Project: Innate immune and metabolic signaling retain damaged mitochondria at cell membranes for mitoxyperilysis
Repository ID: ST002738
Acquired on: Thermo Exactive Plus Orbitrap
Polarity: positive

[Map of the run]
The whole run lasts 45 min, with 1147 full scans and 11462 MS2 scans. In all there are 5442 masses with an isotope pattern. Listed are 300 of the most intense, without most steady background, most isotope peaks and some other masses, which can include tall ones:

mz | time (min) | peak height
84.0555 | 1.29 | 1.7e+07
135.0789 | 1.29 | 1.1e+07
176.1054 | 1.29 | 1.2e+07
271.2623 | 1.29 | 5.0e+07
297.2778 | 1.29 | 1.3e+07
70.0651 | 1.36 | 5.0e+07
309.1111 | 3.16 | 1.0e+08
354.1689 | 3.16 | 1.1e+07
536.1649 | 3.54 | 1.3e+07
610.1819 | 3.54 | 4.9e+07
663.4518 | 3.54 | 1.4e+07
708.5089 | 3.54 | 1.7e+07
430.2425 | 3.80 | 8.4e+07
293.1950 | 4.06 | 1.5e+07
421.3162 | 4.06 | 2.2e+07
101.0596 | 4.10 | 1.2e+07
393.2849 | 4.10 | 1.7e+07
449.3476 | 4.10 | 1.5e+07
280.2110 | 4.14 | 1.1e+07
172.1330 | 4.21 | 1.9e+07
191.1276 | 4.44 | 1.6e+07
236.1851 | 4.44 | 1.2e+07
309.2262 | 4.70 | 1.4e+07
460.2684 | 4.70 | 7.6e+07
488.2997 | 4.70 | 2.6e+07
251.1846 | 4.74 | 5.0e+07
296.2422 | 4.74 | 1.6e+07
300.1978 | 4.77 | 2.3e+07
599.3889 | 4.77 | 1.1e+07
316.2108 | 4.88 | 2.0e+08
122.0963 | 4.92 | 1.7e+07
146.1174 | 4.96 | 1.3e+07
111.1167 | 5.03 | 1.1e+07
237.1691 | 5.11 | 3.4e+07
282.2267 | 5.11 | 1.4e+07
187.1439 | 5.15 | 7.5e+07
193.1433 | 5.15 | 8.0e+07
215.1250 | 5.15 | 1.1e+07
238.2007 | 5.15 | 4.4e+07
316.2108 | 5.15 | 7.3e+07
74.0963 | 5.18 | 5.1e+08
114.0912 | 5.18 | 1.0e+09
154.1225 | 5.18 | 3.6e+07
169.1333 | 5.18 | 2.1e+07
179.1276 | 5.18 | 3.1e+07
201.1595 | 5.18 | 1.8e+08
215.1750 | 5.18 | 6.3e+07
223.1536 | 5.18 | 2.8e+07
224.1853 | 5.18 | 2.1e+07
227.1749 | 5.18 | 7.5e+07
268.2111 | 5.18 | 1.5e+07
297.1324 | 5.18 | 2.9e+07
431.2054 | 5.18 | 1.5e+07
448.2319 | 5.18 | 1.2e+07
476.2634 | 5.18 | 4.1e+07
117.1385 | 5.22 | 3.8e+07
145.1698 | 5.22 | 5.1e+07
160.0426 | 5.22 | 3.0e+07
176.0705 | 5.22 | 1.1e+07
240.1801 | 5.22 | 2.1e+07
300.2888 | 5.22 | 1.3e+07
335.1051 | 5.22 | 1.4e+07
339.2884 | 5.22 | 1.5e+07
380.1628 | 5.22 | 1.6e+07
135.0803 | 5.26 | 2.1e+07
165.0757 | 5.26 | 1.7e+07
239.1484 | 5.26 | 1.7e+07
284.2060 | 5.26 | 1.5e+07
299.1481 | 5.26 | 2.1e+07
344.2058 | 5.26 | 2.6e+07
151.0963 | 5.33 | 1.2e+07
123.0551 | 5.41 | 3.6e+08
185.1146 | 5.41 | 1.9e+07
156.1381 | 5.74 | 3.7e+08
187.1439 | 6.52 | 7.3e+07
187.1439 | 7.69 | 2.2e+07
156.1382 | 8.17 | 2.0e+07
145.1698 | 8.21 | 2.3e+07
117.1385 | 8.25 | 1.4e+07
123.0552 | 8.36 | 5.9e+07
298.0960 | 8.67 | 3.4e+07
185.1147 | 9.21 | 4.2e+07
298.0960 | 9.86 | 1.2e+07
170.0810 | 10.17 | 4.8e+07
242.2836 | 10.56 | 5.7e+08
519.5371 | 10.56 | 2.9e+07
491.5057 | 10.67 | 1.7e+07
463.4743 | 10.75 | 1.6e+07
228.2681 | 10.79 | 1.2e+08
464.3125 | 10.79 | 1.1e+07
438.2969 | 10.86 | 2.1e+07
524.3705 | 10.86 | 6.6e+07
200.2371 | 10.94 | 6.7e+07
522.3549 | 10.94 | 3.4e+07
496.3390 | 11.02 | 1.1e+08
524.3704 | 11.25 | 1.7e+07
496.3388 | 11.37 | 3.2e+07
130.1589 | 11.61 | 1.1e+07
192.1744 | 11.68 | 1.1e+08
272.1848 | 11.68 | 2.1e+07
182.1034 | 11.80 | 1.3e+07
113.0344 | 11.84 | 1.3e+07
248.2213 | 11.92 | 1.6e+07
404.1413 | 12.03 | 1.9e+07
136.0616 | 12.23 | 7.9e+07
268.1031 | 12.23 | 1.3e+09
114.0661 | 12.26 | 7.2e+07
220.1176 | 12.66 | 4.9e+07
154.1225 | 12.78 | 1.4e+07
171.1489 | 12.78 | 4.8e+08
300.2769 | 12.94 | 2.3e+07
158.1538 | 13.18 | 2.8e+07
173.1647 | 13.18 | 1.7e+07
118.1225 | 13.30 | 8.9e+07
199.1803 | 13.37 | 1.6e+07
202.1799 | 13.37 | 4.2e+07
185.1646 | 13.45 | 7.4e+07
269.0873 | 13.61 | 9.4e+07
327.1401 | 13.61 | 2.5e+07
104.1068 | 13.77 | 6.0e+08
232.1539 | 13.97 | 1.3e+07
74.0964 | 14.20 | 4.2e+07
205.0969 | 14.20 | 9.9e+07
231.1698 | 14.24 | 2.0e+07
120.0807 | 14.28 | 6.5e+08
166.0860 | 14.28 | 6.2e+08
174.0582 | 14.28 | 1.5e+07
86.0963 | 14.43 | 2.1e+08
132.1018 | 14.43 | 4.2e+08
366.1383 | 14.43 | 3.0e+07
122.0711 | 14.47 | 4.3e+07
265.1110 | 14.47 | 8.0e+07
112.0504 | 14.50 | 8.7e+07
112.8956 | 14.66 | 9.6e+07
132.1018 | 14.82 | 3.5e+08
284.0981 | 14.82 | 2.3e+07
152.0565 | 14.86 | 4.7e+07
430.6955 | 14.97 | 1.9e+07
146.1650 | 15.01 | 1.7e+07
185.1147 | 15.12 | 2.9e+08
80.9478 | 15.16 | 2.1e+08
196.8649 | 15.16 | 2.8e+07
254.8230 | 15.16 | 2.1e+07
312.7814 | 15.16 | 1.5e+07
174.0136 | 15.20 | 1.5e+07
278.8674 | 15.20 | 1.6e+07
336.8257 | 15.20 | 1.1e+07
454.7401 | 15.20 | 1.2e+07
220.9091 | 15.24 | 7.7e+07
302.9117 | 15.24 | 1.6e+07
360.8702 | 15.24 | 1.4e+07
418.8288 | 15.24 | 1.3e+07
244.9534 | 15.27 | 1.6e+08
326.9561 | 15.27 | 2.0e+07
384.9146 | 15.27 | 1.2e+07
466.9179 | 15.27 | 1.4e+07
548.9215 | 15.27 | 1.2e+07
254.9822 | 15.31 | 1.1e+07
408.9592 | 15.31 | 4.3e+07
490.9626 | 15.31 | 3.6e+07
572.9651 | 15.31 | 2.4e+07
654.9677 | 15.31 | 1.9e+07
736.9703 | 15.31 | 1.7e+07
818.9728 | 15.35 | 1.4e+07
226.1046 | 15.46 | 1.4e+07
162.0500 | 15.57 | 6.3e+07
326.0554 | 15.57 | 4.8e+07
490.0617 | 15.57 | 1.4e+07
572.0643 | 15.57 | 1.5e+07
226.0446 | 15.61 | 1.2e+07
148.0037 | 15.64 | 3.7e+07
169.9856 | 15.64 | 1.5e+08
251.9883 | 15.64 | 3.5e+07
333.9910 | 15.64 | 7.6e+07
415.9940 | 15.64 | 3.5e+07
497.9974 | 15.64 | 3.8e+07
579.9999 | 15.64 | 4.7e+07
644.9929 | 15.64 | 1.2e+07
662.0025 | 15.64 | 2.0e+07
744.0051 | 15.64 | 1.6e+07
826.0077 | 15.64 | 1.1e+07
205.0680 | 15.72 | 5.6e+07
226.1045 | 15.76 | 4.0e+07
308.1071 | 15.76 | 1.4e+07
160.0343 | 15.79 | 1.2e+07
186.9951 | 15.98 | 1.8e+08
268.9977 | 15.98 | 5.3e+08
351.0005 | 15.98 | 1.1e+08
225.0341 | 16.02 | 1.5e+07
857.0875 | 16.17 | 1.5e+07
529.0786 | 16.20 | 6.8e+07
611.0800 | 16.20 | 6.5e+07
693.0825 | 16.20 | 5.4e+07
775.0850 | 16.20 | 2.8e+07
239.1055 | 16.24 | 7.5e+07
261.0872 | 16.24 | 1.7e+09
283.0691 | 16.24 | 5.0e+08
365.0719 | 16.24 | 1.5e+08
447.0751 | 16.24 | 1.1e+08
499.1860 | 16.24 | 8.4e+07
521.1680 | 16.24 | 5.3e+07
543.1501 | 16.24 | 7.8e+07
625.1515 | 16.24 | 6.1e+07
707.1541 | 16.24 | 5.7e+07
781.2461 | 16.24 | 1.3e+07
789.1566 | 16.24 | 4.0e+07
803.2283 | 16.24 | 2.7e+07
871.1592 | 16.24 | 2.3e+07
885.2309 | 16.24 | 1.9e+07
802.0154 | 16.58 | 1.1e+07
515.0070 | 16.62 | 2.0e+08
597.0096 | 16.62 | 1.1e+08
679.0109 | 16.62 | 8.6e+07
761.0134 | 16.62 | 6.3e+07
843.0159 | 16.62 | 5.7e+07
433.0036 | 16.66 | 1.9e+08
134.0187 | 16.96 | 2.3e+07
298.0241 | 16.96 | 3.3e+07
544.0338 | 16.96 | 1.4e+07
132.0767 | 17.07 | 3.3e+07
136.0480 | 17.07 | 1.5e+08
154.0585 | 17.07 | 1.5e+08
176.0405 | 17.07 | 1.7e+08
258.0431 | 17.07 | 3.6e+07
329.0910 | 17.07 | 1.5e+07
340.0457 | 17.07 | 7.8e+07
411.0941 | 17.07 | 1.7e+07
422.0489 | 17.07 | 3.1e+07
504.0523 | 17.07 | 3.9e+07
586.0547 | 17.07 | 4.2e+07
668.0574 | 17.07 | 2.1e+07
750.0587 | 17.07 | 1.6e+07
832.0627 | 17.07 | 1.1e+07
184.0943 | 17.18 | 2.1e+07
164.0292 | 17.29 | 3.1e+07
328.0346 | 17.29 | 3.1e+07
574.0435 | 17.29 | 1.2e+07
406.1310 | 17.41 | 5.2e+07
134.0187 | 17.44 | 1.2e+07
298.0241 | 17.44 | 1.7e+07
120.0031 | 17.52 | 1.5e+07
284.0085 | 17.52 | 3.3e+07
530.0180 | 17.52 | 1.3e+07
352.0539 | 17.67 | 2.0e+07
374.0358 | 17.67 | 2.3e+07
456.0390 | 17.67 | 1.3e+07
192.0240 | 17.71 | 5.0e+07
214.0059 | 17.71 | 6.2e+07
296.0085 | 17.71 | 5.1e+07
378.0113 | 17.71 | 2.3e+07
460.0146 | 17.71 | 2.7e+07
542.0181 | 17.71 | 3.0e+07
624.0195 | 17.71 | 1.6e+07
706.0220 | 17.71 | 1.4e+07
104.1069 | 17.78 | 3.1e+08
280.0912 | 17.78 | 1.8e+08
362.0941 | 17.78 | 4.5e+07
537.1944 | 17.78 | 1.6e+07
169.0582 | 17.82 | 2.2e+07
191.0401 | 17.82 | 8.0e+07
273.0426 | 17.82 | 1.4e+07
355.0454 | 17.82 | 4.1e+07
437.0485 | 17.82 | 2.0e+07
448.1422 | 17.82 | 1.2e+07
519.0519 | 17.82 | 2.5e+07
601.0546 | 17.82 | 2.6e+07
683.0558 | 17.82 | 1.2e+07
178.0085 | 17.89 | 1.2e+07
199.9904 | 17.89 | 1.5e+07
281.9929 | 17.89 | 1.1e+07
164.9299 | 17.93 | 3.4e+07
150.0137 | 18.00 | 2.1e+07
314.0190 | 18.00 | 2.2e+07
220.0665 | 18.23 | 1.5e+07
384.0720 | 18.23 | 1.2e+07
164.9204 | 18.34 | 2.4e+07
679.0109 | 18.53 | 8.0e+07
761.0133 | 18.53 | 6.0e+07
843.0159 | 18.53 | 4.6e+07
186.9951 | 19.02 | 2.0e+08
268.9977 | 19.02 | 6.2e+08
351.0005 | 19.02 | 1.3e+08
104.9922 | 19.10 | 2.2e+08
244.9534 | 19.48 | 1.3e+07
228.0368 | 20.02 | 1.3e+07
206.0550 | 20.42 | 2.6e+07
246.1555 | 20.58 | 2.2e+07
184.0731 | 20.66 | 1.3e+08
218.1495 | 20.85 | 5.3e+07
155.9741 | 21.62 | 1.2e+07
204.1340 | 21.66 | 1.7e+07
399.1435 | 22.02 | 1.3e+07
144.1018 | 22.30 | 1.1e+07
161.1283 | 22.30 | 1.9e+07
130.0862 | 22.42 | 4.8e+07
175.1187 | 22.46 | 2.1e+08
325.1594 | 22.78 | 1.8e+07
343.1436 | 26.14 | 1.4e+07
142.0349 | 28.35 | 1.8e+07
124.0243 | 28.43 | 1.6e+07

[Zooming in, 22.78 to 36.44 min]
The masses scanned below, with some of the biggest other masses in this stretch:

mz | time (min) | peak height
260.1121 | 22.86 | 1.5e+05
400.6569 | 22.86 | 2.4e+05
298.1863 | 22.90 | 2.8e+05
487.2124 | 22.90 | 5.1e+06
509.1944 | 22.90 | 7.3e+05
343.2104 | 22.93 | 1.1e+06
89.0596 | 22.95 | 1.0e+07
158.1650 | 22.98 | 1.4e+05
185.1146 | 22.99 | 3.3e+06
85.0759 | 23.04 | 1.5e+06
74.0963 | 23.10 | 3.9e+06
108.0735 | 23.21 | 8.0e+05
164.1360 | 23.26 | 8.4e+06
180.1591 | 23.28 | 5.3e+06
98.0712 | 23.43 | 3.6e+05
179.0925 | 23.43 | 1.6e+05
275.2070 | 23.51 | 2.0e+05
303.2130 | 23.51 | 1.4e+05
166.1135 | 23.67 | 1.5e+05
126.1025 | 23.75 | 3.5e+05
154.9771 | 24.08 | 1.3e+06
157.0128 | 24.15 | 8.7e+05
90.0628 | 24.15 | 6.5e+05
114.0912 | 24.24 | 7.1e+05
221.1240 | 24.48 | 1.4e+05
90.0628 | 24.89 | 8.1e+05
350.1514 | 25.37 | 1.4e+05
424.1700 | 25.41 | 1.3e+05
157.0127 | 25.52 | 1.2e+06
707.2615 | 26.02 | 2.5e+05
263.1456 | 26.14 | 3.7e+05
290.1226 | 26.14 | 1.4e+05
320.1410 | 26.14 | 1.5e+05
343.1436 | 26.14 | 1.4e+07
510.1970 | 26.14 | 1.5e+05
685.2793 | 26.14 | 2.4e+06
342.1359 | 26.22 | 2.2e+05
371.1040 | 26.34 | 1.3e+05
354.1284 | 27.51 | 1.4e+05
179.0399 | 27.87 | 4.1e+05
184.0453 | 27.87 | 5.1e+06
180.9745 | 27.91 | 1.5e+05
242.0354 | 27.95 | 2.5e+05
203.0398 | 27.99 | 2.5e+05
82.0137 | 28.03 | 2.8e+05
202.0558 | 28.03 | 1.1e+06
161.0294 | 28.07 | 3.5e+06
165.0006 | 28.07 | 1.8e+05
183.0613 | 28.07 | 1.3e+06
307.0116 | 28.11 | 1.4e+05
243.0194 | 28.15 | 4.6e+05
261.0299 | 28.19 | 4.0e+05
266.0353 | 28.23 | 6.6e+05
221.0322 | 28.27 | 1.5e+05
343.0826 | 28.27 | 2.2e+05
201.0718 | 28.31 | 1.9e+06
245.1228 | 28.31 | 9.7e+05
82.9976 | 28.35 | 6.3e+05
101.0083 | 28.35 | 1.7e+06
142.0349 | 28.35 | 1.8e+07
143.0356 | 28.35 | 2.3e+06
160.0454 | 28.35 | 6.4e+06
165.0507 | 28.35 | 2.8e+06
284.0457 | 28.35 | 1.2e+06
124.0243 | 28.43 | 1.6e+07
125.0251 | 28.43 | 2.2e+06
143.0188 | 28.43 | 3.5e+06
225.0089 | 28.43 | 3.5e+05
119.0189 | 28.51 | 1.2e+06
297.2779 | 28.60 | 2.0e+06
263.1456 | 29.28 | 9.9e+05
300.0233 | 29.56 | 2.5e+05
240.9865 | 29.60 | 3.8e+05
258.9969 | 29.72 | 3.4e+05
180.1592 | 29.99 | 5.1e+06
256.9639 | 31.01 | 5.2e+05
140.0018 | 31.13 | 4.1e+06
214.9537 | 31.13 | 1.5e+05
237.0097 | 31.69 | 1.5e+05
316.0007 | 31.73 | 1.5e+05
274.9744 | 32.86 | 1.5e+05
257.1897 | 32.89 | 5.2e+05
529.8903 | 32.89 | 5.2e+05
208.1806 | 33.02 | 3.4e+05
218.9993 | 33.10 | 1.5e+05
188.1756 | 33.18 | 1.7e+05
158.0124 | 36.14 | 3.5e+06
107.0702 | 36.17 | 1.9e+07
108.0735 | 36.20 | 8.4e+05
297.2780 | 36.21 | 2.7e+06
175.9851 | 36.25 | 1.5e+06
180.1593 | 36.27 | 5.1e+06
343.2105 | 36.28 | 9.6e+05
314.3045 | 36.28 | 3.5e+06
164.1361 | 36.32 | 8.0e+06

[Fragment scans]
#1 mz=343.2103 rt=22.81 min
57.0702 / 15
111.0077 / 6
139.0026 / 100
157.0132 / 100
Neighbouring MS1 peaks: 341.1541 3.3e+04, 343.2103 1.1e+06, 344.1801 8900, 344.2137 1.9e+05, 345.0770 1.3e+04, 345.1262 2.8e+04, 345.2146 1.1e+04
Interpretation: [M+H]+ of C18H30O6; a weak lead is tributyl (Z)-prop-1-ene-1,2,3-tricarboxylate, CCCCOC(=O)C=C(CC(=O)OCCCC)C(=O)OCCCC or something close to it.
Fragment ions:
57.0702 C4H9+
111.0077 C5H3O3+
157.0132 C6H5O5+

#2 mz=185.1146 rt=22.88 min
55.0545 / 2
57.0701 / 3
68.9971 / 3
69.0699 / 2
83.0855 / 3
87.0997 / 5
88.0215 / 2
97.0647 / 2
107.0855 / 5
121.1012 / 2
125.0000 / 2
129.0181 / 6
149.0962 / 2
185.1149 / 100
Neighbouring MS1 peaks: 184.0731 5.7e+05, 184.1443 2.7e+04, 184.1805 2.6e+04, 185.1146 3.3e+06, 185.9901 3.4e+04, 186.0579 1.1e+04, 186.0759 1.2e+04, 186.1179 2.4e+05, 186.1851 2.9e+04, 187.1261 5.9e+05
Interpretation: Ion formula probably C8H18NaO3+.

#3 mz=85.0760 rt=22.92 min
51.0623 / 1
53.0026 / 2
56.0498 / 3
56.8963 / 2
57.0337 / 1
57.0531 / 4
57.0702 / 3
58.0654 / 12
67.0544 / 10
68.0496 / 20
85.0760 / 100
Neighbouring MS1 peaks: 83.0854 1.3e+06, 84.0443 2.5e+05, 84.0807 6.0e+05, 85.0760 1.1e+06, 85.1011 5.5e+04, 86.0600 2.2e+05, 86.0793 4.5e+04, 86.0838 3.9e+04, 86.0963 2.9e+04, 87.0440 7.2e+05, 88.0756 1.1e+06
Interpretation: Precursor loses NH3 to 68.0496, HCN to 58.0654. By mass alone: 68.0496 C4H6N+, 58.0654 C3H8N+, 57.0702 C4H9+, 56.0498 C3H6N+. No confident formula. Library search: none.

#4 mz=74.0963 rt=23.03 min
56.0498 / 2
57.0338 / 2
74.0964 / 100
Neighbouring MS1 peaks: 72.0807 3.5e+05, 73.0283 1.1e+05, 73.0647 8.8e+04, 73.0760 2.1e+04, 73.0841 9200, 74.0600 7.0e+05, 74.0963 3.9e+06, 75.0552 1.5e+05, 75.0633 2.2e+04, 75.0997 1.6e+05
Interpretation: Ion formula C4H12N+; adduct and structure open.

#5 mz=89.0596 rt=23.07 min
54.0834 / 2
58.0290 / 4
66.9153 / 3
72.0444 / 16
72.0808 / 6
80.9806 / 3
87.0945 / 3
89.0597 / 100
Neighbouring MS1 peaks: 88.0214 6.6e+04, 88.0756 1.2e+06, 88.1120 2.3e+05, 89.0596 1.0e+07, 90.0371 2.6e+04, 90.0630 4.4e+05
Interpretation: Ion formula probably C4H9O2+. Possibly formed in the source.

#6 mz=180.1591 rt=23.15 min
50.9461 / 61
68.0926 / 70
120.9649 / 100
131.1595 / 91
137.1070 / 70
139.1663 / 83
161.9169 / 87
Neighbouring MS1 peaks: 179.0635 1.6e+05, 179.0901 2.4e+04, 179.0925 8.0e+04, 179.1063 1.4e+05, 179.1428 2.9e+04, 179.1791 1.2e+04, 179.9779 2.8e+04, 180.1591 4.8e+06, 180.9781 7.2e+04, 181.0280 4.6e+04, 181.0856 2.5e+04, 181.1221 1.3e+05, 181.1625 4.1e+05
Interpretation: Reads as inorganic or metal-containing ion. This scan alone may not settle the call.

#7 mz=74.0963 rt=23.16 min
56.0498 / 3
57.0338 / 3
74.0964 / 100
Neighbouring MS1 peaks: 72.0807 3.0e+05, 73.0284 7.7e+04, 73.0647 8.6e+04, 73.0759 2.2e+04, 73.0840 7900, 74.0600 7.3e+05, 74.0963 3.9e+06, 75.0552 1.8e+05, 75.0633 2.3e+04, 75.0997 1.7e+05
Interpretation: Ion formula C4H12N+; adduct and structure open.

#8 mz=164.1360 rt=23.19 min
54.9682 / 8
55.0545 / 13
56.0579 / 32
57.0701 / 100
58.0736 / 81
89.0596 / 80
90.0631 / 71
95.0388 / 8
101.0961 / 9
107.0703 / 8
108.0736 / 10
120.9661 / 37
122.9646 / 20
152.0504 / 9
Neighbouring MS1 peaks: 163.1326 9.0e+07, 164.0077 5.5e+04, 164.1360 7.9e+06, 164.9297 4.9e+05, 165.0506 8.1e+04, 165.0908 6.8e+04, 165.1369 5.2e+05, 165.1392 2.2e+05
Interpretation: Precursor loses C4H8 to 108.0736. No confident formula. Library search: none.

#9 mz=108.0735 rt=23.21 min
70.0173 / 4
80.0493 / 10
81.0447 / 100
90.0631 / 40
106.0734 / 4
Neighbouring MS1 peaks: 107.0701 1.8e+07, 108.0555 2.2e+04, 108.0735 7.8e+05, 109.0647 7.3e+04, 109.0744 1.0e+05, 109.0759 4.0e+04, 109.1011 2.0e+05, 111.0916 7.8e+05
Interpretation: Ion formula probably C4H11O3+. What was isolated is the M+1 isotope of that ion.

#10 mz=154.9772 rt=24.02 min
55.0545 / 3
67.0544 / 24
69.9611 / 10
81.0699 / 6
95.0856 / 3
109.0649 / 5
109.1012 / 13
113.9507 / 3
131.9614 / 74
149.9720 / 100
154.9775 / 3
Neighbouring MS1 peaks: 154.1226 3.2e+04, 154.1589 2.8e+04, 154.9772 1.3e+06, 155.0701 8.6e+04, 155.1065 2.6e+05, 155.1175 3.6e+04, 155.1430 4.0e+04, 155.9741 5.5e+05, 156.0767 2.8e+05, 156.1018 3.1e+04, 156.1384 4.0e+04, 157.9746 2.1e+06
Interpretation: No confident formula. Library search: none.

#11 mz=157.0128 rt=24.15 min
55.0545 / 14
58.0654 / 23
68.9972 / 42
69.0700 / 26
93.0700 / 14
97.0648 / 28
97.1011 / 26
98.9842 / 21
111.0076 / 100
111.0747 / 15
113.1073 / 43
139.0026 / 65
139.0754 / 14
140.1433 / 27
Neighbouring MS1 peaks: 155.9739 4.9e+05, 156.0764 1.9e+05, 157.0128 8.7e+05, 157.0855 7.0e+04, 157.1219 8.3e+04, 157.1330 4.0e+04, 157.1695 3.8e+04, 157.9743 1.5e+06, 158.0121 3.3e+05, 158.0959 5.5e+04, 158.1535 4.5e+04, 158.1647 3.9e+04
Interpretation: Ion formula C6H5O5+; adduct and structure open.

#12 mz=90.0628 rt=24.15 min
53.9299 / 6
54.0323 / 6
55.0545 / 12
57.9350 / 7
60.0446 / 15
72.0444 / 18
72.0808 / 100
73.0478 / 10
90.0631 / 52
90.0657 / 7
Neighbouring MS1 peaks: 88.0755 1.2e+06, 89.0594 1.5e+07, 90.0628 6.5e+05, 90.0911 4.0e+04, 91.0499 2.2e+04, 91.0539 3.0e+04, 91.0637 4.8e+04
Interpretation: No confident formula. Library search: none.

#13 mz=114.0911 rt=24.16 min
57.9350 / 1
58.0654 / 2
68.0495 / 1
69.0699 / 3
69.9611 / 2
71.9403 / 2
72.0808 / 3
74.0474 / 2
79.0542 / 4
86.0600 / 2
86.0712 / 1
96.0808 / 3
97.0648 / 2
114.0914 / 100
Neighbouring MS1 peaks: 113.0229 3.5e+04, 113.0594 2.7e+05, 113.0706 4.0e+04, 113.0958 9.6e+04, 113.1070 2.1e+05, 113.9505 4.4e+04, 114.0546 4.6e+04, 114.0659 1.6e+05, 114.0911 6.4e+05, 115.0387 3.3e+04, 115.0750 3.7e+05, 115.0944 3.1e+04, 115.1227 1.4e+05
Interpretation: C6H12NO+; most likely C6H11NO as [M+H]+. No structure assigned.
Fragment ions:
58.0654 C3H8N+ (C3H4O lost)
68.0495 C4H6N+ (C2H6O lost)
69.0699 C5H9+ (CH3NO lost)
72.0808 C4H10N+ (C2H2O lost)
79.0542 C6H7+ (H2O + NH3 lost)
86.0600 C4H8NO+ (C2H4 lost)
96.0808 C6H10N+ (H2O lost)
97.0648 C6H9O+ (NH3 lost)
114.0914 C6H12NO+ (precursor)
Possible structures (probability):
13% Caprolactam, OC1=NCCCCC1 as [M+H]+
10% Aminocaproic acid, NCCCCCC(=O)O as [M+H-H2O]+
77% something else

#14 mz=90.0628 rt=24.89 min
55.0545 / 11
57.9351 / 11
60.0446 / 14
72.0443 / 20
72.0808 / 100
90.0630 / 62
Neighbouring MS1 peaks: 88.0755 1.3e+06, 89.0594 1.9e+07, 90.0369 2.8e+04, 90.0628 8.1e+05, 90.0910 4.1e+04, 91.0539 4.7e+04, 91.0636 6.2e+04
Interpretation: No confident formula. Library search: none.

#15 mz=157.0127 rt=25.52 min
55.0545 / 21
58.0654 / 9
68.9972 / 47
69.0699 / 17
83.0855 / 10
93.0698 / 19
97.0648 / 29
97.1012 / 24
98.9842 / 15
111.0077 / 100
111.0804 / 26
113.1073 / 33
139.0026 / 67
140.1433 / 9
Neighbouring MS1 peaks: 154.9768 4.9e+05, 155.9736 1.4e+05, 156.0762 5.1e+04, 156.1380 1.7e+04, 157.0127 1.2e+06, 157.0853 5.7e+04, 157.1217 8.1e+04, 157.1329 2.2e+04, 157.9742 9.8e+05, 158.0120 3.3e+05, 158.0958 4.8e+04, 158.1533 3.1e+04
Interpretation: C6H5O5+; most likely C6H4O5 as [M+H]+. No structure assigned.
Fragment ions:
68.9972 C3HO2+ (C3H4O3 lost)
111.0077 C5H3O3+ (CH2O2 lost)
Possible structures for C6H4O5 [M+H]+ (probability):
5% 2-hydroxy-6-oxopyran-4-carboxylic acid, O=C(O)c1cc(O)oc(=O)c1
5% 2,5-Furandicarboxylic acid, O=C(O)c1ccc(C(=O)O)o1
5% 4-hydroxy-6-oxopyran-3-carboxylic acid, O=C(O)c1coc(=O)cc1O
5% 4-hydroxy-6-oxopyran-2-carboxylic acid, O=C(O)c1cc(O)cc(=O)o1
80% something else

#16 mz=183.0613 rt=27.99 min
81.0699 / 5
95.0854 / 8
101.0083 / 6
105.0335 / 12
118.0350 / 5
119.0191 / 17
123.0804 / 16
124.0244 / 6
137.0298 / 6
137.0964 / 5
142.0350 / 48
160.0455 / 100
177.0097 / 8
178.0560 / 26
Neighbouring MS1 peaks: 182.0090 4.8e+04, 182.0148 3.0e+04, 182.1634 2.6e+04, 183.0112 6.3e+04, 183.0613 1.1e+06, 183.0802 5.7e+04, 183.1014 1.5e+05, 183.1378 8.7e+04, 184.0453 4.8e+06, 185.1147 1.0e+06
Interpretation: Reads as magnesium adduct ion (MgC6H11N2O3+).

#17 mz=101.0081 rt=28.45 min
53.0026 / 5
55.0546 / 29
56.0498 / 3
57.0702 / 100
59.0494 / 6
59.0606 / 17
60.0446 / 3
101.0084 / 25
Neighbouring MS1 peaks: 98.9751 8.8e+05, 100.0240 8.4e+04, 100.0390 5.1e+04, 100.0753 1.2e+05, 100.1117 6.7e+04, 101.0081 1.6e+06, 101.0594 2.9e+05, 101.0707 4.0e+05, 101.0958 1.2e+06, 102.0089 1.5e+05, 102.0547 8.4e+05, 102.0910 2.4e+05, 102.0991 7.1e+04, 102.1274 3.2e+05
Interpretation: No confident formula. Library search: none. The spectrum may be mixed.

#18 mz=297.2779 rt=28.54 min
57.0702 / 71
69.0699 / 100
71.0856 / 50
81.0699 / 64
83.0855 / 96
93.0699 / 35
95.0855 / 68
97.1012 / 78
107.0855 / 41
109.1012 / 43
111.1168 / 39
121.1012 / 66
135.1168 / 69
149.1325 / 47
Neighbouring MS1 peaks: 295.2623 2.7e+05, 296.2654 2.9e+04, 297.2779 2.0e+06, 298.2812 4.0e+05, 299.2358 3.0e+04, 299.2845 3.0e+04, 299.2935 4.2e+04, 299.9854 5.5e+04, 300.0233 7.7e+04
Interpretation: A weak lead: FA 18:1 methyl ester, C19H36O2, [M+H]+.
Fragment ions:
57.0702 C4H9+
69.0699 C5H9+
71.0856 C5H11+
81.0699 C6H9+
83.0855 C6H11+
93.0699 C7H9+
95.0855 C7H11+
97.1012 C7H13+
107.0855 C8H11+
109.1012 C8H13+
111.1168 C8H15+
121.1012 C9H13+
135.1168 C10H15+
149.1325 C11H17+

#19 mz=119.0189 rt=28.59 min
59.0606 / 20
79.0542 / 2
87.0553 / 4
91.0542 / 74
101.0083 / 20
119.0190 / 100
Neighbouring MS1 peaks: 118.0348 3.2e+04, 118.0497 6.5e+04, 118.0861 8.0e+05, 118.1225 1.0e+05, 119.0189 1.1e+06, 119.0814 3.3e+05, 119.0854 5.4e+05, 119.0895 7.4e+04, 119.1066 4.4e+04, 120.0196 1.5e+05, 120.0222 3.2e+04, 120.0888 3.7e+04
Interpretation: Precursor loses H2O to 101.0083. No confident formula. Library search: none.

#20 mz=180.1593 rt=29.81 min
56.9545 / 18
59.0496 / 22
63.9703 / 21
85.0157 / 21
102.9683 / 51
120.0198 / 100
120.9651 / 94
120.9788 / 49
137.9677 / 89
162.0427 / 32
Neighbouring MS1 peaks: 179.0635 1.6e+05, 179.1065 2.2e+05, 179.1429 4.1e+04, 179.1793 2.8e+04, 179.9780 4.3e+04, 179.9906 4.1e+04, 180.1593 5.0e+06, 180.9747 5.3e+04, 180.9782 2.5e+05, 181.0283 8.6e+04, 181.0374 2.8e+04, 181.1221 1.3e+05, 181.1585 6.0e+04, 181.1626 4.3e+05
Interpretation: Reads as inorganic or metal-containing ion.

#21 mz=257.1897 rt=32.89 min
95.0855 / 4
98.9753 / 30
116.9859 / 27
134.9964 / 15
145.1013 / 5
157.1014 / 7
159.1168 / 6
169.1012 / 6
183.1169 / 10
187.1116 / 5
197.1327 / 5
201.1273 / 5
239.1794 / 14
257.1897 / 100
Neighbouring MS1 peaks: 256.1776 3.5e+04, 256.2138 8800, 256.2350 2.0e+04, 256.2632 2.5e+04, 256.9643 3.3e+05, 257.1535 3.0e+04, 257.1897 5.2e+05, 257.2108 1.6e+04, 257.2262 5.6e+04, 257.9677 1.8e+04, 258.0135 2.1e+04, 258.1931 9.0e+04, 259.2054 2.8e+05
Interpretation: Ion formula probably C18H25O+.
Fragment ions:
95.0855 C7H11+
145.1013 C11H13+
157.1014 C12H13+
159.1168 C12H15+ (C6H10O lost)
169.1012 C13H13+ (C5H12O lost)
183.1169 C14H15+ (C4H10O lost)
187.1116 C13H15O+ (C5H10 lost)
197.1327 C15H17+ (C3H8O lost)
201.1273 C14H17O+ (C4H8 lost)
239.1794 C18H23+ (H2O lost)
257.1897 C18H25O+ (precursor)

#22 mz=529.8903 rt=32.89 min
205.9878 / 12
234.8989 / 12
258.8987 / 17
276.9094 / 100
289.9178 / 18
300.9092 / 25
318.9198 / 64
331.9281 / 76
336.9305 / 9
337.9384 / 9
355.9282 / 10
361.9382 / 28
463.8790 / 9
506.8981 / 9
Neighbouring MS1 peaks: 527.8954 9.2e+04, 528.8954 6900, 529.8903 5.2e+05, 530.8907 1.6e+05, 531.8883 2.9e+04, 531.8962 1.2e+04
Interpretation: Reads as inorganic or metal-containing ion.

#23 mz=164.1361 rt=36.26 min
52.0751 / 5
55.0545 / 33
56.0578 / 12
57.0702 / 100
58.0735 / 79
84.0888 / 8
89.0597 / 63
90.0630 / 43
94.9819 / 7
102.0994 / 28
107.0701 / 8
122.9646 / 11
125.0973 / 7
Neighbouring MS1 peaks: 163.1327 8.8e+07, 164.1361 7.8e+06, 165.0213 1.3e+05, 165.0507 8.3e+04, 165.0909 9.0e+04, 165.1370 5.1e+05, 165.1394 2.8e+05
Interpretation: No confident formula. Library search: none.

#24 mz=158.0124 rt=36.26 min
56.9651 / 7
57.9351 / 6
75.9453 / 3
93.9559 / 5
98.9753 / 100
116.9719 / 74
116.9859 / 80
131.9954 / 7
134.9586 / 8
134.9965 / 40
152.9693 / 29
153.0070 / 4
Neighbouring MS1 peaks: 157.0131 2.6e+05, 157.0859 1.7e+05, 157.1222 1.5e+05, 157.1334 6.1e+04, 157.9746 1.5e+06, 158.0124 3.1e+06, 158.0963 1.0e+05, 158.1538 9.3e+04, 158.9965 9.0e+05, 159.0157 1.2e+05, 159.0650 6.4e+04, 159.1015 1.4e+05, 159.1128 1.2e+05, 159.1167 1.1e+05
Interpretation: Reads as inorganic or metal-containing ion.

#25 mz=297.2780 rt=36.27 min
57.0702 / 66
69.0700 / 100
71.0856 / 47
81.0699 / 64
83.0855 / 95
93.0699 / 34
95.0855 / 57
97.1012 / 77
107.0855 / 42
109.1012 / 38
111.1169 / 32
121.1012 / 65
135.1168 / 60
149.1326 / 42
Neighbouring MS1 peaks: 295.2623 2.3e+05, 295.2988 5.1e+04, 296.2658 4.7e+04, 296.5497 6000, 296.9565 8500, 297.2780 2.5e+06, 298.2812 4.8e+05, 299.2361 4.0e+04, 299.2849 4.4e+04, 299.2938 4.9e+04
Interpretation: A weak lead: FA 18:1 methyl ester, C19H36O2, [M+H]+.
Fragment ions:
57.0702 C4H9+
69.0700 C5H9+
71.0856 C5H11+
81.0699 C6H9+
83.0855 C6H11+
93.0699 C7H9+
95.0855 C7H11+
97.1012 C7H13+
107.0855 C8H11+
109.1012 C8H13+
111.1169 C8H15+
121.1012 C9H13+
135.1168 C10H15+
149.1326 C11H17+

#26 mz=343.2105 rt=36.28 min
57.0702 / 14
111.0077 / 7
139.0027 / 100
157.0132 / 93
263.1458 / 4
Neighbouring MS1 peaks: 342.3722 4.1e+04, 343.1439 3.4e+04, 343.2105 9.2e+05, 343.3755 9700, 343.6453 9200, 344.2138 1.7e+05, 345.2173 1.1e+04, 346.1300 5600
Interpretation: [M+H]+ of C18H30O6; a weak lead is tributyl (Z)-prop-1-ene-1,2,3-tricarboxylate, CCCCOC(=O)C=C(CC(=O)OCCCC)C(=O)OCCCC or something close to it.
Fragment ions:
57.0702 C4H9+
111.0077 C5H3O3+
157.0132 C6H5O5+

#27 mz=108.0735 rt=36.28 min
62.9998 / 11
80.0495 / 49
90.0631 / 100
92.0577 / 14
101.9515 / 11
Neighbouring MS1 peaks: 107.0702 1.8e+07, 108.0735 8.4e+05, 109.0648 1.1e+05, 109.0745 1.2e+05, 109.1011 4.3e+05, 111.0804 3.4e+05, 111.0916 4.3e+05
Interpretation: Ion formula probably C4H11O3+. What was isolated is the M+1 isotope of that ion.

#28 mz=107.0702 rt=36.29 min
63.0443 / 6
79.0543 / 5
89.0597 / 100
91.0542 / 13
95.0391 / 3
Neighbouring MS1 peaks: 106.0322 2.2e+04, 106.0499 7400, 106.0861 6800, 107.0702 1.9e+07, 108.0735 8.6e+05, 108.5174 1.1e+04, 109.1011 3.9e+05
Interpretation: [M+H]+ of C4H10O3, probably Diethylene glycol, OCCOCCO. Likely class: Organooxygen compounds.
Fragment ions:
63.0443 C2H7O2+ (C2H4O lost)
89.0597 C4H9O2+ (H2O lost)
Possible structures for C4H10O3 [M+H]+ (probability):
71% Diethylene glycol, OCCOCCO
29% something else

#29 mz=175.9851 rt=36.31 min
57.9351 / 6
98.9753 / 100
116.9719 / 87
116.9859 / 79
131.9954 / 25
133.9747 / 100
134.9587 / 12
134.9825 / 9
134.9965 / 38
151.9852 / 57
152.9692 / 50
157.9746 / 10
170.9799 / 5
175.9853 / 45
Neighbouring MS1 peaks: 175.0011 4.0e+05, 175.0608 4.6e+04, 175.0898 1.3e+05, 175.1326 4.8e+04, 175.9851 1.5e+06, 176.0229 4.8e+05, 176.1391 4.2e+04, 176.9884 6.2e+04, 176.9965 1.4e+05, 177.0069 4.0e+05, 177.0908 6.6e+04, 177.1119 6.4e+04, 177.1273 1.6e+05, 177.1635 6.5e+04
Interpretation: Reads as inorganic or metal-containing ion.

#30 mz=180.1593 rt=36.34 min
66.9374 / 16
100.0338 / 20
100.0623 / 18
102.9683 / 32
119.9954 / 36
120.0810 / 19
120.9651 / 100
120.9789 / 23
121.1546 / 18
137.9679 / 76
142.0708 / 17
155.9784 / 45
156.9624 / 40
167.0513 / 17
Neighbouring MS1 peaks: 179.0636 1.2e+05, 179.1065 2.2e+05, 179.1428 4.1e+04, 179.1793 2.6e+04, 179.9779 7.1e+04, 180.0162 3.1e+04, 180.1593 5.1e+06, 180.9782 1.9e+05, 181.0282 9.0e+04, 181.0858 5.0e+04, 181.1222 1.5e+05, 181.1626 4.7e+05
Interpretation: Reads as inorganic or metal-containing ion. This scan alone may not settle the call.

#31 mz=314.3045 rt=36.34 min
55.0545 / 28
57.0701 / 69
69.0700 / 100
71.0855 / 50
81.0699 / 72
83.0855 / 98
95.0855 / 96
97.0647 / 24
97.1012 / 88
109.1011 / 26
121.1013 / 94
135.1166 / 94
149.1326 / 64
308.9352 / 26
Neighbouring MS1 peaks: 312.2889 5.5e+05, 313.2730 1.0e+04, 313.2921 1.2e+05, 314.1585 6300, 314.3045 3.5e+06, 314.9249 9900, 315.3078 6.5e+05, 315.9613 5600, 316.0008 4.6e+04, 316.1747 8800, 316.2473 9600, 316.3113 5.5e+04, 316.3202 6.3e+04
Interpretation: C19H40NO2+; most likely C19H36O2 as [M+NH4]+. No structure assigned. Likely class: Fatty Acyls.
Fragment ions:
55.0545 C4H7+
57.0701 C4H9+
69.0700 C5H9+
71.0855 C5H11+
81.0699 C6H9+
83.0855 C6H11+
95.0855 C7H11+
97.0647 C6H9O+
97.1012 C7H13+
109.1011 C8H13+
121.1013 C9H13+
135.1166 C10H15+
149.1326 C11H17+

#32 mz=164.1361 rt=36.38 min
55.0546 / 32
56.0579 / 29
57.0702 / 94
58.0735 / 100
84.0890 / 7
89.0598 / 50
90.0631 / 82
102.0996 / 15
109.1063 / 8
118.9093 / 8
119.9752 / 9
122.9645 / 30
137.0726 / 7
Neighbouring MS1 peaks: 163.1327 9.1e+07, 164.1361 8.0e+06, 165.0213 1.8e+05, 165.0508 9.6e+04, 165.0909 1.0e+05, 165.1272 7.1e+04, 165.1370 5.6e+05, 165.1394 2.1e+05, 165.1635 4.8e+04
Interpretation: No confident formula. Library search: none.

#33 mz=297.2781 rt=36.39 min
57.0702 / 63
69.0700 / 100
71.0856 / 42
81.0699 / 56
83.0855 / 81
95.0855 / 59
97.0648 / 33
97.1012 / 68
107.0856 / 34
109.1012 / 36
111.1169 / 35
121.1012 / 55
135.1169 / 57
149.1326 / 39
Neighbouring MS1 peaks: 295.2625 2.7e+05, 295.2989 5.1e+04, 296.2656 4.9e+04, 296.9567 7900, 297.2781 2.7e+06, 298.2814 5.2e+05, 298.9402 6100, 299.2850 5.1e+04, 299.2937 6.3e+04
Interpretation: A weak lead: FA 18:1 methyl ester, C19H36O2, [M+H]+.
Fragment ions:
57.0702 C4H9+
69.0700 C5H9+
71.0856 C5H11+
81.0699 C6H9+
83.0855 C6H11+
95.0855 C7H11+
97.0648 C6H9O+
97.1012 C7H13+
107.0856 C8H11+
109.1012 C8H13+
111.1169 C8H15+
121.1012 C9H13+
135.1169 C10H15+
149.1326 C11H17+

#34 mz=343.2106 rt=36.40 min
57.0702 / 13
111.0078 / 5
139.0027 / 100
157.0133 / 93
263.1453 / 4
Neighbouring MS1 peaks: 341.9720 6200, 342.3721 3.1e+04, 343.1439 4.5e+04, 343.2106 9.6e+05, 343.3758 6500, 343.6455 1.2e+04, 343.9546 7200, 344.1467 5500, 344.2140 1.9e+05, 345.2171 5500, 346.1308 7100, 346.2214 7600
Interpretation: [M+H]+ of C18H30O6; a weak lead is tributyl (Z)-prop-1-ene-1,2,3-tricarboxylate, CCCCOC(=O)C=C(CC(=O)OCCCC)C(=O)OCCCC or something close to it.
Fragment ions:
57.0702 C4H9+
111.0078 C5H3O3+
157.0133 C6H5O5+

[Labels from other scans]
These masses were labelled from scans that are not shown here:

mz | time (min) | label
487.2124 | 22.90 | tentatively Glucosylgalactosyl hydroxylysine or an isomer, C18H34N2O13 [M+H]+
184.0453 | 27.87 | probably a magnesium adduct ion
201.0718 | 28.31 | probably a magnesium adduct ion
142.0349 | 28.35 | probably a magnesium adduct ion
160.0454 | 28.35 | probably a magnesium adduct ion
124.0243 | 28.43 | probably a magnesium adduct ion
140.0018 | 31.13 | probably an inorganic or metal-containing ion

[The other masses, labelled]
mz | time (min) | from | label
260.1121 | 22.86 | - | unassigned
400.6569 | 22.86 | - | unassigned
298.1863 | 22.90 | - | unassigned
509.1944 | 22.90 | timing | probably [M+Na]+ of the molecule that gives 487.2124 (tentatively Glucosylgalactosyl hydroxylysine or an isomer)
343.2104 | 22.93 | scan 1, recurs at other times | tentatively tributyl (Z)-prop-1-ene-1,2,3-tricarboxylate or an isomer, C18H30O6 [M+H]+, usually a lab contaminant (perhaps background, or a peak's tail)
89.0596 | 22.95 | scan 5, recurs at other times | tentatively C4H9O2+ (perhaps background, or a peak's tail)
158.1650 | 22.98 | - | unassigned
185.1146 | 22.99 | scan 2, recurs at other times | tentatively C8H18NaO3+ (perhaps background, or a peak's tail)
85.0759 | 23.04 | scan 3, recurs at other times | unassigned (perhaps background, or a peak's tail)
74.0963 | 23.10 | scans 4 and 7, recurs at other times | probably C4H12N+ (perhaps background, or a peak's tail)
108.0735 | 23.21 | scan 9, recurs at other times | perhaps an isotope peak of C4H11O3+ (perhaps background, or a peak's tail)
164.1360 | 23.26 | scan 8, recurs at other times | unassigned (perhaps background, or a peak's tail)
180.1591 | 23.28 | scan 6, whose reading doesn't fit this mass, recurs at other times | unassigned (perhaps background, or a peak's tail)
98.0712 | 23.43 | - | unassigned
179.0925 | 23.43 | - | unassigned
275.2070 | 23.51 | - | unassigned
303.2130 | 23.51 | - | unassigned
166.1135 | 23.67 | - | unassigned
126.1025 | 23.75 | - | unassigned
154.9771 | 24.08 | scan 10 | unassigned
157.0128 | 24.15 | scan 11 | probably C6H5O5+
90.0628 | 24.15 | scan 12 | unassigned
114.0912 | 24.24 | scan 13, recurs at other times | probably C6H11NO [M+H]+ (perhaps background, or a peak's tail)
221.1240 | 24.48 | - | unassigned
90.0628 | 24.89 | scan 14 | unassigned
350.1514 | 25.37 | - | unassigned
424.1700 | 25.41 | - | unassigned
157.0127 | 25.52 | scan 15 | probably C6H4O5 [M+H]+
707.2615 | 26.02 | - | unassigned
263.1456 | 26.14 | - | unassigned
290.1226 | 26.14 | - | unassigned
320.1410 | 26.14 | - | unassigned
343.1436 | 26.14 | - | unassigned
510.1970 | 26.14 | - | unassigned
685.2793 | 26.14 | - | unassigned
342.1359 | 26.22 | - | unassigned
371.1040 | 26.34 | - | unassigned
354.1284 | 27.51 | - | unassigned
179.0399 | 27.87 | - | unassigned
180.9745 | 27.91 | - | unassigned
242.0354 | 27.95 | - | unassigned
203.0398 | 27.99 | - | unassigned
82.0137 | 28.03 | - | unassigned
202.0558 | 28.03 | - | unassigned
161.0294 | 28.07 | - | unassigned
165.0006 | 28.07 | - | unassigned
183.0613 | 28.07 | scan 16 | probably a magnesium adduct ion
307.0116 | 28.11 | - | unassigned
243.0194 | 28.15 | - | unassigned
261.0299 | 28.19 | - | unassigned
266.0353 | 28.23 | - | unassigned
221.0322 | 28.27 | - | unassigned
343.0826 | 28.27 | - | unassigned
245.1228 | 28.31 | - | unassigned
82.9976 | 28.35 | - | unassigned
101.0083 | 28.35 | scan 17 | unassigned
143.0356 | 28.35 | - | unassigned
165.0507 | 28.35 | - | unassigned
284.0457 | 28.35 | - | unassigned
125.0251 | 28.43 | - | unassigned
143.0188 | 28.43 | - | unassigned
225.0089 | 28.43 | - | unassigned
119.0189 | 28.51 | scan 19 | unassigned
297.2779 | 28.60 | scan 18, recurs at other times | tentatively FA 18:1 methyl ester, C19H36O2 [M+H]+ (perhaps background, or a peak's tail)
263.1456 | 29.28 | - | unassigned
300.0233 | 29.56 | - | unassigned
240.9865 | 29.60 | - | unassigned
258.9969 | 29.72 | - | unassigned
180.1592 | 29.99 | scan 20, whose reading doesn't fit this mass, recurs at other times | unassigned (perhaps background, or a peak's tail)
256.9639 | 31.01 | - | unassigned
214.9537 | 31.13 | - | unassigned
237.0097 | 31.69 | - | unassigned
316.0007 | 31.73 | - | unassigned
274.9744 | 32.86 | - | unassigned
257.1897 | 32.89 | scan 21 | tentatively C18H25O+
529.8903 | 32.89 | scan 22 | probably an inorganic or metal-containing ion
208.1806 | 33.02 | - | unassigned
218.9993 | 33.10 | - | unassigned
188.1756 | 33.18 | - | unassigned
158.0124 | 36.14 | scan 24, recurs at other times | probably an inorganic or metal-containing ion (perhaps background, or a peak's tail)
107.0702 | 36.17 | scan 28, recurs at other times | likely Diethylene glycol, C4H10O3 [M+H]+, usually a lab contaminant (perhaps background, or a peak's tail)
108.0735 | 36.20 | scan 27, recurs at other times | perhaps an isotope peak of C4H11O3+ (perhaps background, or a peak's tail)
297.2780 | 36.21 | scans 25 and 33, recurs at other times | tentatively FA 18:1 methyl ester, C19H36O2 [M+H]+ (perhaps background, or a peak's tail)
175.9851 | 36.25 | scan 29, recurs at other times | probably an inorganic or metal-containing ion (perhaps background, or a peak's tail)
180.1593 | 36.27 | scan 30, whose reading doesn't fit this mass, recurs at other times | unassigned (perhaps background, or a peak's tail)
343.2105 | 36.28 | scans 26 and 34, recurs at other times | tentatively tributyl (Z)-prop-1-ene-1,2,3-tricarboxylate or an isomer, C18H30O6 [M+H]+, usually a lab contaminant (perhaps background, or a peak's tail)
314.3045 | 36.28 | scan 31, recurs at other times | probably C19H36O2 [M+NH4]+ (perhaps background, or a peak's tail)
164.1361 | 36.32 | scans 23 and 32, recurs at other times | unassigned (perhaps background, or a peak's tail)

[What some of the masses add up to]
- At 22.90 min, 2 masses probably come from one molecule, tentatively Glucosylgalactosyl hydroxylysine or an isomer (C18H34N2O13): 487.2124 [M+H]+ and 509.1944 [M+Na]+.